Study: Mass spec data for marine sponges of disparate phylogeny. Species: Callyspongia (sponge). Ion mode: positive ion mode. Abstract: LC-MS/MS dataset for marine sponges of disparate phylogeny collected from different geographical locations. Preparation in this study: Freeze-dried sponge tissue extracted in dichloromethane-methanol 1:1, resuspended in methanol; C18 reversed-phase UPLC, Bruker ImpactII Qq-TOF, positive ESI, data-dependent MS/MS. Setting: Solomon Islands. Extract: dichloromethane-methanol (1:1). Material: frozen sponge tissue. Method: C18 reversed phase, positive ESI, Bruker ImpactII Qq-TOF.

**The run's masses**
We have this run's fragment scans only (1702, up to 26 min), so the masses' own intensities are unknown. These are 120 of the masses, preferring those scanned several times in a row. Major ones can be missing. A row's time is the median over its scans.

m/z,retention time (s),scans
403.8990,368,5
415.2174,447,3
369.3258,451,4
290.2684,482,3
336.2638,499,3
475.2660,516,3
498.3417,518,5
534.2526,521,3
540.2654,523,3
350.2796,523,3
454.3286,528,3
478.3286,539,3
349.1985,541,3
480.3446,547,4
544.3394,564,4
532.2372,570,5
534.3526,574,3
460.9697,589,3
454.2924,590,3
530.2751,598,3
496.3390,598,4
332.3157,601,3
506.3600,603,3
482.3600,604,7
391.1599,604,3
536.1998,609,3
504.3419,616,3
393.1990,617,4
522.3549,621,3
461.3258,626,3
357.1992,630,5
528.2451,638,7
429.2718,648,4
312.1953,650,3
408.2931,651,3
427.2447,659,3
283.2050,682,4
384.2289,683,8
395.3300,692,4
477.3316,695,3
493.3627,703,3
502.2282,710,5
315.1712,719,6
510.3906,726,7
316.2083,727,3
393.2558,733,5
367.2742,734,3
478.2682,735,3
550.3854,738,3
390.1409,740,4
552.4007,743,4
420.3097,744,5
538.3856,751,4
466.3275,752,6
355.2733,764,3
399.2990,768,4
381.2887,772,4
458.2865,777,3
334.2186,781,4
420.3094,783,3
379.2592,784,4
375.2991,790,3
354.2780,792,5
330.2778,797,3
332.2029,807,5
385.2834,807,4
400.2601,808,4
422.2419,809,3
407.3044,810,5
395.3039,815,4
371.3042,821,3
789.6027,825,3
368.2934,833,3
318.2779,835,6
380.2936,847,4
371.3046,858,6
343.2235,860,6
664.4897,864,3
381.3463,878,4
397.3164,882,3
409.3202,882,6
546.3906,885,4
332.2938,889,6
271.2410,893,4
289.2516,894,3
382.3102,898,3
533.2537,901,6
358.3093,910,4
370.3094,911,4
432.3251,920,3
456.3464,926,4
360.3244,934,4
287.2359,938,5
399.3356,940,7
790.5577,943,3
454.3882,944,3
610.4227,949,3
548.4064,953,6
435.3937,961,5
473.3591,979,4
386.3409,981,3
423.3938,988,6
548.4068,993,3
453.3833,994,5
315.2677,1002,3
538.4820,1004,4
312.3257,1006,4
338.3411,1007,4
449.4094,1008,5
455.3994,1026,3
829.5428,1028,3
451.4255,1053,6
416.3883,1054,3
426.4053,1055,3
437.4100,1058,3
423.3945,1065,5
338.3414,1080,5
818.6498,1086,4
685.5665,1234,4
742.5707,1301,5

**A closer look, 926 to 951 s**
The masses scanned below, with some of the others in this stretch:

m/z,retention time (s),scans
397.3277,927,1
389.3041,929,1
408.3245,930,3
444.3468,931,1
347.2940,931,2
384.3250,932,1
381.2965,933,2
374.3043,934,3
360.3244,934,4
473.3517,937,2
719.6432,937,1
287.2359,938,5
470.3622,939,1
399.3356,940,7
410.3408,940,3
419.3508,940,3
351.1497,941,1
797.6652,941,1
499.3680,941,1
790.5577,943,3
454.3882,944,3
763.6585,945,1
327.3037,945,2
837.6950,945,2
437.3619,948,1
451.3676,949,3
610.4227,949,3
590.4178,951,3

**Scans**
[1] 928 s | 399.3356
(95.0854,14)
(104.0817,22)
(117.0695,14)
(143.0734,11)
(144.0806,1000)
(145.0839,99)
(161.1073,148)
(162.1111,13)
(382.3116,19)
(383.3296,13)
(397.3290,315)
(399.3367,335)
[M+H]+ of N-Palmitoyltryptamine (C26H42N2O); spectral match. CCCCCCCCCCCCCCCC(=O)NCCc1c[nH]c2ccccc12 The spectrum does not place double bonds or branches. Compound class: Organoheterocyclic compounds > Indoles and derivatives.
Peak formulas, by exact mass:
95.0854: C7H11+
144.0806: C10H10N+
161.1073: C10H13N2+
382.3116: C26H40NO+ (loss of NH3)
399.3367: precursor

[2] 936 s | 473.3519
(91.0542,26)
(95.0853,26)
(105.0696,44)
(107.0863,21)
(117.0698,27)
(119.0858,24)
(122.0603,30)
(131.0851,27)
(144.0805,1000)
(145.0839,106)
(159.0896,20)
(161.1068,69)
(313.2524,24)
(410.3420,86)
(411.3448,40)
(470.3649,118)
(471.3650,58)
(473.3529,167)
Ion C32H45N2O+, likely [M+H]+ of C32H44N2O; structure open. Likely class: Indoles and derivatives.
Peak formulas, by exact mass:
105.0696: C8H9+
144.0805: C10H10N+
161.1068: C10H13N2+
473.3529: precursor

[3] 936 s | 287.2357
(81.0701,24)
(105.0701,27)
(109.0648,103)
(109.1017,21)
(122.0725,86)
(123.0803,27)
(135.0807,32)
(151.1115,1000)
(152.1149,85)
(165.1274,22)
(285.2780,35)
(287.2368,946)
Composition C20H31O+; not identified further.
Peak formulas, by exact mass:
109.0648: C7H9O+
151.1115: C10H15O+
287.2368: precursor

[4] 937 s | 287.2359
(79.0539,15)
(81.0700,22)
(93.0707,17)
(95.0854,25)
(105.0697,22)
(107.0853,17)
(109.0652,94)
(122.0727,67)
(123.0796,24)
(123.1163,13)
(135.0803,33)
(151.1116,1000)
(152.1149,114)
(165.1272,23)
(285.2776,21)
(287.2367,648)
Composition C20H31O+; not identified further.
Peak formulas, by exact mass:
109.0652: C7H9O+
151.1116: C10H15O+
287.2367: precursor

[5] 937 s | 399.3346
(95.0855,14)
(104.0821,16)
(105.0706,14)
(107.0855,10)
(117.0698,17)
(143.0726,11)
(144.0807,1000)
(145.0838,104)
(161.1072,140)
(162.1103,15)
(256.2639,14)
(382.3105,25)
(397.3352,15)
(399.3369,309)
Neutral formula C26H42N2O ([M+H]+); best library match N-Palmitoyltryptamine, SMILES c1cccc2[nH]cc(CCNC(=O)CCCCCCCCCCCCCCC)c12. Chain isomers are possible. (Organoheterocyclic compounds / Indoles and derivatives).
Peak formulas, by exact mass:
95.0855: C7H11+
144.0807: C10H10N+
161.1072: C10H13N2+
256.2639: C16H34NO+
382.3105: C26H40NO+ (loss of NH3)

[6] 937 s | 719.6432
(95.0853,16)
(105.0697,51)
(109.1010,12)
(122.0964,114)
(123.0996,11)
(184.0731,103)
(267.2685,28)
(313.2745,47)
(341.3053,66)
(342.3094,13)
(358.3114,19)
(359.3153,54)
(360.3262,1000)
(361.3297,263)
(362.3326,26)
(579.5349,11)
Composition C48H83N2O2+; not identified further.
Peak formulas, by exact mass:
105.0697: C8H9+
122.0964: C8H12N+
360.3262: C24H42NO+

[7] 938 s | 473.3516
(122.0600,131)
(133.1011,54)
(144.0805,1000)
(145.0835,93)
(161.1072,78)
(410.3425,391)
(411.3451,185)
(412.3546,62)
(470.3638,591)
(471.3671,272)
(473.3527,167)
Ion C32H45N2O+, likely [M+H]+ of C32H44N2O; structure open.

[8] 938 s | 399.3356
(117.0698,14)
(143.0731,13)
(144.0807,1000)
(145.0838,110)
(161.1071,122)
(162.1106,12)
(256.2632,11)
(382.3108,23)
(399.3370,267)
Putatively N-Palmitoyltryptamine (C26H42N2O, [M+H]+): CCCCCCCCCCCCCCCC(=O)NCCc1c[nH]c2ccccc12 Branching and double-bond position are not determined by this spectrum. (Organoheterocyclic compounds > Indoles and derivatives).
Peak formulas, by exact mass:
117.0698: C9H9+
144.0807: C10H10N+
161.1071: C10H13N2+
256.2632: C16H34NO+
382.3108: C26H40NO+ (loss of NH3)
399.3370: precursor

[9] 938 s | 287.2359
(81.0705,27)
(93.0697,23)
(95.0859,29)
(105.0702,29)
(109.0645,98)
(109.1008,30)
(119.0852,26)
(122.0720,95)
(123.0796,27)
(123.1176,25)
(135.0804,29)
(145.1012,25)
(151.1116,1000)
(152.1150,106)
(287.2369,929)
Composition C20H31O+; not identified further.
Peak formulas, by exact mass:
109.0645: C7H9O+
151.1116: C10H15O+
287.2369: precursor

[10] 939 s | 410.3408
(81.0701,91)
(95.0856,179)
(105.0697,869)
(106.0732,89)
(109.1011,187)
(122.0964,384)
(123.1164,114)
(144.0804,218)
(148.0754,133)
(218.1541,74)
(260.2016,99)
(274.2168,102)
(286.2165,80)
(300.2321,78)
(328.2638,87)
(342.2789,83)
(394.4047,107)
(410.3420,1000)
Composition C28H44NO+; not identified further.
Peak formulas, by exact mass:
81.0701: C6H9+
95.0856: C7H11+
105.0697: C8H9+
109.1011: C8H13+
122.0964: C8H12N+
123.1164: C9H15+
144.0804: C10H10N+
148.0754: C9H10NO+
218.1541: C14H20NO+
260.2016: C17H26NO+
274.2168: C18H28NO+
286.2165: C19H28NO+
300.2321: C20H30NO+
328.2638: C22H34NO+ (loss of C6H10)
342.2789: C23H36NO+ (loss of C5H8)
410.3420: precursor

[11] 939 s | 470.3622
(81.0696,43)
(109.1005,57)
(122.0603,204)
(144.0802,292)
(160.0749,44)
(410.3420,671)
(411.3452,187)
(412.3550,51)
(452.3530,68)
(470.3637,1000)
Best ion formula, uncertain: C30H48NO3+.
Peak formulas, by exact mass:
81.0696: C6H9+
109.1005: C8H13+
122.0603: C7H8NO+
144.0802: C10H10N+
160.0749: C10H10NO+
410.3420: C28H44NO+ (loss of C2H4O2)
412.3550: C28H46NO+ (loss of C2H2O2)
452.3530: C30H46NO2+ (loss of H2O)
470.3637: precursor

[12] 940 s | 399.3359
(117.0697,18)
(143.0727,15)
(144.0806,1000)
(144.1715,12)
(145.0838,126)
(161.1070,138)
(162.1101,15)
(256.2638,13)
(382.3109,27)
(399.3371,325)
[M+H]+ of N-Palmitoyltryptamine (C26H42N2O); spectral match. c1cccc2[nH]cc(CCNC(=O)CCCCCCCCCCCCCCC)c12 The spectrum does not place double bonds or branches. Class: Organoheterocyclic compounds / Indoles and derivatives.
Peak formulas, by exact mass:
117.0697: C9H9+
144.0806: C10H10N+
161.1070: C10H13N2+
256.2638: C16H34NO+
382.3109: C26H40NO+ (loss of NH3)
399.3371: precursor

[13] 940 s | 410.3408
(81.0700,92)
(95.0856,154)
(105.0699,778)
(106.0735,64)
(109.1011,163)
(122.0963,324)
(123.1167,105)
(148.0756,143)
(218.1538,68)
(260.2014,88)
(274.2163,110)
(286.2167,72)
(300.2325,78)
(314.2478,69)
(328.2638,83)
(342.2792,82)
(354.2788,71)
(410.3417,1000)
Composition C28H44NO+; not identified further.
Peak formulas, by exact mass:
81.0700: C6H9+
95.0856: C7H11+
105.0699: C8H9+
109.1011: C8H13+
122.0963: C8H12N+
123.1167: C9H15+
148.0756: C9H10NO+
218.1538: C14H20NO+
260.2014: C17H26NO+
274.2163: C18H28NO+
286.2167: C19H28NO+
300.2325: C20H30NO+
314.2478: C21H32NO+ (loss of C7H12)
328.2638: C22H34NO+ (loss of C6H10)
342.2792: C23H36NO+ (loss of C5H8)
354.2788: C24H36NO+ (loss of C4H8)
410.3417: precursor

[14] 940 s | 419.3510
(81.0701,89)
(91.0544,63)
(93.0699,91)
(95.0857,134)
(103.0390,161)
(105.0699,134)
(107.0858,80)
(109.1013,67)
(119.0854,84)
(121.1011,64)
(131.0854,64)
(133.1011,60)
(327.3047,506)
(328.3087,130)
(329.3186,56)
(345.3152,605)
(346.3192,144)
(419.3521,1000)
Best ion formula, uncertain: C27H47O3+.
Peak formulas, by exact mass:
81.0701: C6H9+
91.0544: C7H7+
93.0699: C7H9+
95.0857: C7H11+
103.0390: C4H7O3+
105.0699: C8H9+
107.0858: C8H11+
109.1013: C8H13+
119.0854: C9H11+
121.1011: C9H13+
131.0854: C10H11+
133.1011: C10H13+
327.3047: C24H39+ (loss of C3H8O3)
329.3186: C24H41+ (loss of C3H6O3)
345.3152: C24H41O+ (loss of C3H6O2)
419.3521: precursor

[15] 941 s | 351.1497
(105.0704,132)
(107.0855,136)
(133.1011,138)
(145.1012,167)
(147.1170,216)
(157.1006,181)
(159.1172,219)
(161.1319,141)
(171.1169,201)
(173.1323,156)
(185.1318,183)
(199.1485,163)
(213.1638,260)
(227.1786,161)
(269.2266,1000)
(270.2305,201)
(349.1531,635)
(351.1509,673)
Fragments with one fitting formula: 173.1323 C13H17+, 171.1169 C13H15+, 161.1319 C12H17+, 159.1172 C12H15+, 157.1006 C12H13+, 147.1170 C11H15+, 145.1012 C11H13+, 133.1011 C10H13+, 107.0855 C8H11+, 105.0704 C8H9+.

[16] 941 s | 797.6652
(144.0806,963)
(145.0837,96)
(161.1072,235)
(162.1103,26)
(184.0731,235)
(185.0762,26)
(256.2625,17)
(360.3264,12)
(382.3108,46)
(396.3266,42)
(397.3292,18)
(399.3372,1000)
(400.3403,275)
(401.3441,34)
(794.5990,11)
This mass peaks at the same time as that of scan 1, and together they fit one molecule, C26H42N2O, as [M+H]+ there and [2M+H]+ here. So this ion is probably C52H85N4O2+.
Peak formulas, by exact mass:
144.0806: C10H10N+
161.1072: C10H13N2+
382.3108: C26H40NO+
396.3266: C27H42NO+
399.3372: C26H43N2O+

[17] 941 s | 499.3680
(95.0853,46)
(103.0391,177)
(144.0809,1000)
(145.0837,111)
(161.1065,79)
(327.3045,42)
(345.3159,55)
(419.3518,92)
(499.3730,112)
Best ion formula, uncertain: C34H47N2O+.
Peak formulas, by exact mass:
95.0853: C7H11+
144.0809: C10H10N+
161.1065: C10H13N2+
327.3045: C24H39+
345.3159: C24H41O+
499.3730: precursor

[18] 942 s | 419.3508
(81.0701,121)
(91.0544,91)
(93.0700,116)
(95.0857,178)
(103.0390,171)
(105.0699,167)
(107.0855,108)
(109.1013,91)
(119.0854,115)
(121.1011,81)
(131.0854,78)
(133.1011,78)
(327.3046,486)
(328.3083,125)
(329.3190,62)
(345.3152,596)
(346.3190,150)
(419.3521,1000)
Best ion formula, uncertain: C27H47O3+.
Peak formulas, by exact mass:
81.0701: C6H9+
91.0544: C7H7+
93.0700: C7H9+
95.0857: C7H11+
103.0390: C4H7O3+
105.0699: C8H9+
107.0855: C8H11+
109.1013: C8H13+
119.0854: C9H11+
121.1011: C9H13+
131.0854: C10H11+
133.1011: C10H13+
327.3046: C24H39+ (loss of C3H8O3)
329.3190: C24H41+ (loss of C3H6O3)
345.3152: C24H41O+ (loss of C3H6O2)
419.3521: precursor

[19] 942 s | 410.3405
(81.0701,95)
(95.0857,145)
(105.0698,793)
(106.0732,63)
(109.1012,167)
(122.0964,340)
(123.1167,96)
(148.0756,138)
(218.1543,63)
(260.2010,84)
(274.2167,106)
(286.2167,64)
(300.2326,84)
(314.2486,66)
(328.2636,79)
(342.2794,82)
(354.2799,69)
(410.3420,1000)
Composition C28H44NO+; not identified further.
Peak formulas, by exact mass:
81.0701: C6H9+
95.0857: C7H11+
105.0698: C8H9+
109.1012: C8H13+
122.0964: C8H12N+
123.1167: C9H15+
148.0756: C9H10NO+
218.1543: C14H20NO+
260.2010: C17H26NO+
274.2167: C18H28NO+
286.2167: C19H28NO+
300.2326: C20H30NO+
314.2486: C21H32NO+ (loss of C7H12)
328.2636: C22H34NO+ (loss of C6H10)
342.2794: C23H36NO+ (loss of C5H8)
354.2799: C24H36NO+ (loss of C4H8)
410.3420: precursor

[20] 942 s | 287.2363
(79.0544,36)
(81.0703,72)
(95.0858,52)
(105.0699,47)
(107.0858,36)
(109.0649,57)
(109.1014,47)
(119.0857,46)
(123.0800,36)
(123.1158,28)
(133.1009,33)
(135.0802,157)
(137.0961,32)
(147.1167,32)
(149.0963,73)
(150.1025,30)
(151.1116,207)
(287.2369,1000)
Composition C20H31O+; not identified further.
Structure candidates for C20H30O [M+H]+, most likely first:
11-oxomiltiradiene, CC(C)C1=CC(=O)C2=C(CCC3C(C)(C)CCCC23C)C1 (19%)
CC1=C2CC3CCC(C)C2(CC1=O)C3(C)C1CCCCC1 (4%)
not listed (77%)
Peak formulas, by exact mass:
79.0544: C6H7+
81.0703: C6H9+
95.0858: C7H11+
105.0699: C8H9+
107.0858: C8H11+
109.0649: C7H9O+
109.1014: C8H13+
119.0857: C9H11+
123.0800: C8H11O+
123.1158: C9H15+
133.1009: C10H13+
135.0802: C9H11O+
137.0961: C9H13O+
147.1167: C11H15+
149.0963: C10H13O+
151.1116: C10H15O+
287.2369: precursor

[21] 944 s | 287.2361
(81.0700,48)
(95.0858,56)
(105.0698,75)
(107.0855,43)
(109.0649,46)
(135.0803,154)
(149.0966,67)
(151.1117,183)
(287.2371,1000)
Composition C20H31O+; not identified further.
Structure candidates for C20H30O [M+H]+, most likely first:
11-oxomiltiradiene, CC(C)C1=CC(=O)C2=C(CCC3C(C)(C)CCCC23C)C1 (19%)
CC1=C2CC3CCC(C)C2(CC1=O)C3(C)C1CCCCC1 (4%)
not listed (77%)
Peak formulas, by exact mass:
81.0700: C6H9+
95.0858: C7H11+
105.0698: C8H9+
107.0855: C8H11+
109.0649: C7H9O+
135.0803: C9H11O+
149.0966: C10H13O+
151.1117: C10H15O+
287.2371: precursor

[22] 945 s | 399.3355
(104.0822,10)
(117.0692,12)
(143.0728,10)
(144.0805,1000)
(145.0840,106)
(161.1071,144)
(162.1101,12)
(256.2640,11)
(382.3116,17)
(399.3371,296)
[M+H]+ of N-Palmitoyltryptamine (C26H42N2O); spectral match. CCCCCCCCCCCCCCCC(=O)NCCc1c[nH]c2ccccc12 Chain isomers are possible. Belongs to Organoheterocyclic compounds > Indoles and derivatives.
Peak formulas, by exact mass:
117.0692: C9H9+
144.0805: C10H10N+
161.1071: C10H13N2+
256.2640: C16H34NO+
382.3116: C26H40NO+ (loss of NH3)
399.3371: precursor

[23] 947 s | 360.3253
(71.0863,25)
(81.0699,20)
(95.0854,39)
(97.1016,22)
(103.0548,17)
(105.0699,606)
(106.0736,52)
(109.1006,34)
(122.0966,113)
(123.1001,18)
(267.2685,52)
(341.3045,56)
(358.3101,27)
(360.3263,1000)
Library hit: C16 0 N-Acyl 2-phenylethylamine; C24H41NO; [M+H]+; CCCCCCCCCCCCCCCC(=O)NCCc1ccccc1. Chain isomers are possible. (Lipids and lipid-like molecules / Fatty Acyls).
Peak formulas, by exact mass:
95.0854: C7H11+
97.1016: C7H13+
103.0548: C8H7+
105.0699: C8H9+
109.1006: C8H13+
122.0966: C8H12N+
360.3263: precursor

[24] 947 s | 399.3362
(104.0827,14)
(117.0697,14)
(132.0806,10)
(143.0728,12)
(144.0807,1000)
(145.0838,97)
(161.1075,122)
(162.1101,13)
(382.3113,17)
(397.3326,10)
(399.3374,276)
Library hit: N-Palmitoyltryptamine; C26H42N2O; [M+H]+; CCCCCCCCCCCCCCCC(=O)NCCc1c[nH]c2ccccc12. Branching and double-bond position are not determined by this spectrum. Class: Organoheterocyclic compounds / Indoles and derivatives.
Peak formulas, by exact mass:
117.0697: C9H9+
132.0806: C9H10N+
144.0807: C10H10N+
161.1075: C10H13N2+
382.3113: C26H40NO+ (loss of NH3)

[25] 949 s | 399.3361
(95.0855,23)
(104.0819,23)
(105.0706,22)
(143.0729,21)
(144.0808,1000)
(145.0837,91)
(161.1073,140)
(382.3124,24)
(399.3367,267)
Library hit: N-Palmitoyltryptamine; C26H42N2O; [M+H]+; C(CCC)CCCCCCCCCCCC(=O)NCCc1c[nH]c2ccccc12. The spectrum does not place double bonds or branches. Compound class: Indoles and derivatives.
Peak formulas, by exact mass:
95.0855: C7H11+
144.0808: C10H10N+
161.1073: C10H13N2+
399.3367: precursor

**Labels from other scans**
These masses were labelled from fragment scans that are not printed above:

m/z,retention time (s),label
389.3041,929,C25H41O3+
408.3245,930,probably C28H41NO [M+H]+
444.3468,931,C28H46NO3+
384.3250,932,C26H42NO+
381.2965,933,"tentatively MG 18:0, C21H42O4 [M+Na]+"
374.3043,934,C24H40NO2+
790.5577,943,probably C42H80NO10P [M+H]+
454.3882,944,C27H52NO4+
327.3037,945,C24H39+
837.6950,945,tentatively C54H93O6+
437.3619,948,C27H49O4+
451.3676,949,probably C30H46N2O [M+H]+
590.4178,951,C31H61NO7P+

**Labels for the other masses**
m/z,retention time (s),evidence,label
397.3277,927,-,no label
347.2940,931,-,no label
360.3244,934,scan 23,"putatively C16 0 N-Acyl 2-phenylethylamine or an isomer, C24H41NO [M+H]+"
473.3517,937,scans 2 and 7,probably C32H44N2O [M+H]+
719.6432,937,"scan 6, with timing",probably [2M+H]+ of the molecule that gives 360.3244 (putatively C16 0 N-Acyl 2-phenylethylamine or an isomer)
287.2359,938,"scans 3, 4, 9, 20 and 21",C20H31O+
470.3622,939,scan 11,tentatively C30H48NO3+
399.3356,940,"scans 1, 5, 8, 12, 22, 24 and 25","putatively N-Palmitoyltryptamine or an isomer, C26H42N2O [M+H]+"
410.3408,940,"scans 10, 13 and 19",C28H44NO+
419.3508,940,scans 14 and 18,tentatively C27H47O3+
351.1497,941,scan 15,no label
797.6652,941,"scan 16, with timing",probably [2M+H]+ of the molecule that gives 399.3356 (putatively N-Palmitoyltryptamine or an isomer)
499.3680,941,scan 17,tentatively C34H47N2O+
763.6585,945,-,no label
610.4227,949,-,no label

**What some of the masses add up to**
- At 934 s, 2 masses probably come from one molecule, putatively C16 0 N-Acyl 2-phenylethylamine or an isomer (C24H41NO): 360.3244 [M+H]+ and 719.6432 [2M+H]+.
- At 940 s, 2 masses probably come from one molecule, putatively N-Palmitoyltryptamine or an isomer (C26H42N2O): 399.3356 [M+H]+ and 797.6652 [2M+H]+.